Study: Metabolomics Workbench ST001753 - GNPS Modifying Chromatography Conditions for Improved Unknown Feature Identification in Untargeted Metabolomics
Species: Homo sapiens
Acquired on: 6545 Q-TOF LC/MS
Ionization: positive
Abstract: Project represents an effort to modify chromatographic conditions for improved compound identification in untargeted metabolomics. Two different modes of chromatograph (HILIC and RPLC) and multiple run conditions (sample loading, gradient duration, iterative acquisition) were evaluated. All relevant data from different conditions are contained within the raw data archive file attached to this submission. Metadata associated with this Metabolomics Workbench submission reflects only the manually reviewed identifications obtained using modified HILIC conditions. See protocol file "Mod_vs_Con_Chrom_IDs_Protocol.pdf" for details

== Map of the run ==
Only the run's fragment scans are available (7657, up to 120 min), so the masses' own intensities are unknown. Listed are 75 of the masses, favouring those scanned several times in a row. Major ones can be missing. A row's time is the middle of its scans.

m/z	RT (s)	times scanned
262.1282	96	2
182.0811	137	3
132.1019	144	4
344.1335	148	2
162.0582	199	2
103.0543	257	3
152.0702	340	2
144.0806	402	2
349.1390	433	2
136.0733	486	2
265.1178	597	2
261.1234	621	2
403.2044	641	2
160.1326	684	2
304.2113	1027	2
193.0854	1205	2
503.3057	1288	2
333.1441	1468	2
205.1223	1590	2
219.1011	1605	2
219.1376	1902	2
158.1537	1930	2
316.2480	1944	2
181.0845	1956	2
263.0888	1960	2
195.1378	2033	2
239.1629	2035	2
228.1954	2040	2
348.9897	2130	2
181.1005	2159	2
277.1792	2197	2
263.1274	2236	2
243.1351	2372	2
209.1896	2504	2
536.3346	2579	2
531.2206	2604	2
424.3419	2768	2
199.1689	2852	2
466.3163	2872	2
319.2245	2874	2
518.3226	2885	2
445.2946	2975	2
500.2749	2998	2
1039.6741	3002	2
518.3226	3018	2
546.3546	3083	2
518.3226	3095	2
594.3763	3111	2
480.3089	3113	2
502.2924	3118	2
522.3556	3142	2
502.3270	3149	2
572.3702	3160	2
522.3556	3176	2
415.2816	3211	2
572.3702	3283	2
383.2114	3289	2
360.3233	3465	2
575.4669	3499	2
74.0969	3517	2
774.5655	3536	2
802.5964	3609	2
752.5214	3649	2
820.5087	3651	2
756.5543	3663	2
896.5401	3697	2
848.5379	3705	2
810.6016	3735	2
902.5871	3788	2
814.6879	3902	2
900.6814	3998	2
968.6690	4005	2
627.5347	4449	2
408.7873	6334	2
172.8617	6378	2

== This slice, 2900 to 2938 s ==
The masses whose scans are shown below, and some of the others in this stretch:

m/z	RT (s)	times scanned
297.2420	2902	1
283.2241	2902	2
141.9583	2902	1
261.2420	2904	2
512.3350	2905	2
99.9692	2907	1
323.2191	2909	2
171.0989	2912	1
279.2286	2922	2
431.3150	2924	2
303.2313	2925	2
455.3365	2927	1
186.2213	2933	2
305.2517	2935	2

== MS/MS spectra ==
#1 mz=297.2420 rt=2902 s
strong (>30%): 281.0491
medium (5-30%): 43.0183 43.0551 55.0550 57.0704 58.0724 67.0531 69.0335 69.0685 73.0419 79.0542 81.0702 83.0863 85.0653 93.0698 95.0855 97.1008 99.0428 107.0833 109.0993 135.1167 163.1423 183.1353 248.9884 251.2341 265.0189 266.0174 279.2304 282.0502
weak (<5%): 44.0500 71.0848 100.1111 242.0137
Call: Composition C18H33O3+; not identified further. Some main peaks are unassigned, so the spectrum may be mixed.

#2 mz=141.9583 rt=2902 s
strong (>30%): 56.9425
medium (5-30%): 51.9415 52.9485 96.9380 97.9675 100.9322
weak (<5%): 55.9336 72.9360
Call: Reads as inorganic or metal-containing ion. Confidence 0.80.

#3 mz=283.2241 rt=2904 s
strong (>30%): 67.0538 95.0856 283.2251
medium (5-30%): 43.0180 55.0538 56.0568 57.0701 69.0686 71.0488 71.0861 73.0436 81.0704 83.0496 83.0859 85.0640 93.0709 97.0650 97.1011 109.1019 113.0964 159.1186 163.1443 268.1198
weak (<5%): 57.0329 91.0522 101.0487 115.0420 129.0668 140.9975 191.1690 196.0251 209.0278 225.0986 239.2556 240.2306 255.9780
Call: Tentatively 2-(2-undecoxyethoxy)ethanol, CCCCCCCCCCCOCCOCCO or a related isomer (C15H32O3, [M+Na]+). This ion alone may not settle the call. Confidence 0.69.
Annotated peaks: 43.0180 C2H3O+ | 55.0538 C4H7+ | 57.0329 C3H5O+ | 57.0701 C4H9+ | 67.0538 C5H7+ | 71.0488 C4H7O+ | 71.0861 C5H11+ | 81.0704 C6H9+ | 83.0496 C5H7O+ | 83.0859 C6H11+ | 85.0640 C5H9O+ | 95.0856 C7H11+ | 97.0650 C6H9O+ | 97.1011 C7H13+ | 109.1019 C8H13+ | 113.0964 C7H13O+ | 283.2251 precursor

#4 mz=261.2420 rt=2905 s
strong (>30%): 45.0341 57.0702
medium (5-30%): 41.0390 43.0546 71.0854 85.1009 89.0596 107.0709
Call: Appears at about the same time as scan 3, and together they fit one molecule, C15H32O3, as [M+Na]+ there and [M+H]+ here. [M+H]+ of C15H32O3; probably 2-(2-undecoxyethoxy)ethanol, CCCCCCCCCCCOCCOCCO or a near isomer. Confidence 0.74.
Annotated peaks: 41.0390 C3H5+ | 43.0546 C3H7+ | 45.0341 C2H5O+ | 57.0702 C4H9+ | 71.0854 C5H11+ | 85.1009 C6H13+ | 107.0709 C4H11O3+

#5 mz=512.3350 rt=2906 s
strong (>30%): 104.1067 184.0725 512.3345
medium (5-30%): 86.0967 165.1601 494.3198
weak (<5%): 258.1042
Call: A weak lead: LPC 16:0;O, C24H50NO8P, [M+H]+. Confidence 0.95.
Annotated peaks: 86.0967 C5H12N+ | 104.1067 C5H14NO+ | 184.0725 C5H15NO4P+ | 512.3345 precursor

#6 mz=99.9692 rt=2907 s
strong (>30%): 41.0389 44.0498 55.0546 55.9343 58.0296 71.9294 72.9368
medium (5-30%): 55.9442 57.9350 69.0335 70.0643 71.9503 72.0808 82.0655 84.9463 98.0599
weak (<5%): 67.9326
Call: Not annotated.

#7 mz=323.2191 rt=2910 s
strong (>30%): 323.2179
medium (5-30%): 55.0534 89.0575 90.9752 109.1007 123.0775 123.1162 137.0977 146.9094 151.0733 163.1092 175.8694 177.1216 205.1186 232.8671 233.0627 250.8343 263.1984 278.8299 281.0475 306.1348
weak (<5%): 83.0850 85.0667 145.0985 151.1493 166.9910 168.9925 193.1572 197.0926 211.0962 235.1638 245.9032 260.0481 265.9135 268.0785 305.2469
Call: Ion formula probably C17H32NaO4+.

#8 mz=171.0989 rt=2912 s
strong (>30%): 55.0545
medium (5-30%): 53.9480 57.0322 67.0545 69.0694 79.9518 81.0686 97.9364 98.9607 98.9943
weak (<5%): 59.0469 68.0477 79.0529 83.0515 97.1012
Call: Unknown.

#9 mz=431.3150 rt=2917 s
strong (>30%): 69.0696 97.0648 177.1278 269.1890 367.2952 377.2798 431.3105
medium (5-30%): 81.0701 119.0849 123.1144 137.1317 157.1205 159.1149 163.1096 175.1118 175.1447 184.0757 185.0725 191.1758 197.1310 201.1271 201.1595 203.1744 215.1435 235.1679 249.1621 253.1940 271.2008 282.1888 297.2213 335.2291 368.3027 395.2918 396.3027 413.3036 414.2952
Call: Precursor loses H2O to 413.3036, 2 H2O to 395.2918. Small ions: 137.1317 C10H17+, 119.0849 C9H11+, 97.0648 C6H9O+, 81.0701 C6H9+, 69.0696 C5H9+.

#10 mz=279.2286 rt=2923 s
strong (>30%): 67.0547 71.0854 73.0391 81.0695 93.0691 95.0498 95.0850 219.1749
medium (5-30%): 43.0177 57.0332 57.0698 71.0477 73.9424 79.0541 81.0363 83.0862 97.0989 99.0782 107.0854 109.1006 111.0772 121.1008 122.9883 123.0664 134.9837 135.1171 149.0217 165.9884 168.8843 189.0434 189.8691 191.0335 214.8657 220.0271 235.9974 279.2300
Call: Small ions: 83.0862 C6H11+, 79.0541 C6H7+, 73.0391 C2H5N2O+, 71.0854 C5H11+, 67.0547 C5H7+, 57.0698 C4H9+, 57.0332 C3H5O+, 43.0177 C2H3O+.

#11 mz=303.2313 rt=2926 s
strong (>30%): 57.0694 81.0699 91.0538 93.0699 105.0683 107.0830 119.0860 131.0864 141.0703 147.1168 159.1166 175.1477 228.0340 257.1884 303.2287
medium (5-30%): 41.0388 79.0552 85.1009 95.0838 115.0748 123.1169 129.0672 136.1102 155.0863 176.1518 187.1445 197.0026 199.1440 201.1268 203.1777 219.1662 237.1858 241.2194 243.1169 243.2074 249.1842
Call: Composition C20H31O2+; not identified further. Confidence 1.00.
Annotated peaks: 41.0388 C3H5+ | 57.0694 C4H9+ | 81.0699 C6H9+ | 85.1009 C6H13+ | 91.0538 C7H7+ | 93.0699 C7H9+ | 115.0748 C6H11O2+ | 119.0860 C9H11+ | 123.1169 C9H15+ | 141.0703 C11H9+ | 147.1168 C11H15+ | 159.1166 C12H15+ | 175.1477 C13H19+ | 201.1268 C14H17O+ | 249.1842 C16H25O2+ loss of C4H6 | 257.1884 C18H25O+ loss of C2H6O | 303.2287 precursor

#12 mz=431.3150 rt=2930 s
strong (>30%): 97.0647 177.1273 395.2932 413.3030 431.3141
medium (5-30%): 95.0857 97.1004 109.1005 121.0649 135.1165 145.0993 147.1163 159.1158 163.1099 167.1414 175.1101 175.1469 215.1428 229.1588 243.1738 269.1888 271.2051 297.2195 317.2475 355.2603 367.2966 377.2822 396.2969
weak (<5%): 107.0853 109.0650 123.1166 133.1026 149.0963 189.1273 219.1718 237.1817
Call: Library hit: CC(CCCC(C)C1CCC2C3C(O)CC4=CC(=O)CCC4(C)C3CCC12C)C(=O)O; C27H42O4; [M+H]+. Stereochemistry is not determined.
Annotated peaks: 95.0857 C7H11+ | 97.0647 C6H9O+ | 107.0853 C8H11+ | 109.1005 C8H13+ | 123.1166 C9H15+ | 135.1165 C10H15+ | 147.1163 C11H15+ | 149.0963 C10H13O+ | 159.1158 C12H15+ | 177.1273 C12H17O+ | 189.1273 C13H17O+ | 215.1428 C15H19O+ | 229.1588 C16H21O+ | 243.1738 C17H23O+ | 269.1888 C19H25O+ | 271.2051 C19H27O+ | 297.2195 C21H29O+ | 317.2475 C21H33O2+ (piece *C(C)C1CCC2C3C(O)CC4=CC(=O)CCC4(C)C3CCC12C) | 377.2822 C27H37O+ loss of 3 H2O | 395.2932 C27H39O2+ loss of 2 H2O | 413.3030 C27H41O3+ loss of H2O | 431.3141 precursor

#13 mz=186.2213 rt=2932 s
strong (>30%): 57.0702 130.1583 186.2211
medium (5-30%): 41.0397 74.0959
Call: Composition C12H28N+; not identified further. Confidence 1.00. Likely class: Organonitrogen compounds.
Annotated peaks: 57.0702 C4H9+ | 74.0959 C4H12N+ | 130.1583 C8H20N+ loss of C4H8 | 186.2211 precursor

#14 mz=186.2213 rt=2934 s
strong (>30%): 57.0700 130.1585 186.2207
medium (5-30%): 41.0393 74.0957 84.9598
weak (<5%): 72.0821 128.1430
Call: Composition C12H28N+; not identified further. Confidence 1.00. Likely class: Organonitrogen compounds.
Annotated peaks: 41.0393 C3H5+ | 57.0700 C4H9+ | 74.0957 C4H12N+ | 128.1430 C8H18N+ loss of C4H10 | 130.1585 C8H20N+ loss of C4H8 | 186.2207 precursor

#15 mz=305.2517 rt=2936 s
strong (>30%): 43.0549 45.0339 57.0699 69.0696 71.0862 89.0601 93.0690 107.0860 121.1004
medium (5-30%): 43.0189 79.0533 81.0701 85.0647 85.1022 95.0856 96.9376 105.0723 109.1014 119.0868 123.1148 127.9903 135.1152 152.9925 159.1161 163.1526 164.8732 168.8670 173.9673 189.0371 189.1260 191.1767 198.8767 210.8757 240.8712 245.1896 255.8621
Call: Small ions: 95.0856 C7H11+, 93.0690 C7H9+, 89.0601 C4H9O2+, 85.0647 C5H9O+, 81.0701 C6H9+, 79.0533 C6H7+, 71.0862 C5H11+, 69.0696 C5H9+, 57.0699 C4H9+, 45.0339 C2H5O+, 43.0549 C3H7+.

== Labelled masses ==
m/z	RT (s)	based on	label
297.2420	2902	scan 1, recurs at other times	probably C18H33O3+ (the spectrum may be mixed) (perhaps background, or a peak's tail)
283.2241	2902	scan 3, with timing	probably [M+Na]+ of the molecule that gives 261.2420 (likely 2-(2-undecoxyethoxy)ethanol or an isomer), usually a lab contaminant
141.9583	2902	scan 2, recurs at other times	probably an inorganic or metal-containing ion (perhaps background, or a peak's tail)
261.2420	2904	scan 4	likely 2-(2-undecoxyethoxy)ethanol or an isomer, C15H32O3 [M+H]+, usually a lab contaminant
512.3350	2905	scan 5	tentatively LPC 16:0;O, C24H50NO8P [M+H]+
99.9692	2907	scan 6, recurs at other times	no label (perhaps background, or a peak's tail)
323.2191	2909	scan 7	tentatively C17H32NaO4+
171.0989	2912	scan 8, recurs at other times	no label (perhaps background, or a peak's tail)
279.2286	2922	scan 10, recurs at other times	no label (perhaps background, or a peak's tail)
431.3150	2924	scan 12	putatively CC(CCCC(C)C1CCC2C3C(O)CC4=CC(=O)CCC4(C)C3CCC12C)C(=O)O, C27H42O4 [M+H]+
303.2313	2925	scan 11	C20H31O2+
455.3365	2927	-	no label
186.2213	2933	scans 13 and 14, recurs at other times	C12H28N+ (perhaps background, or a peak's tail)
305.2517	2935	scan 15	no label

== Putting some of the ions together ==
- At 2904 s, 2 masses probably come from one molecule, likely 2-(2-undecoxyethoxy)ethanol or an isomer (C15H32O3), usually a lab contaminant: 261.2420 [M+H]+ and 283.2241 [M+Na]+.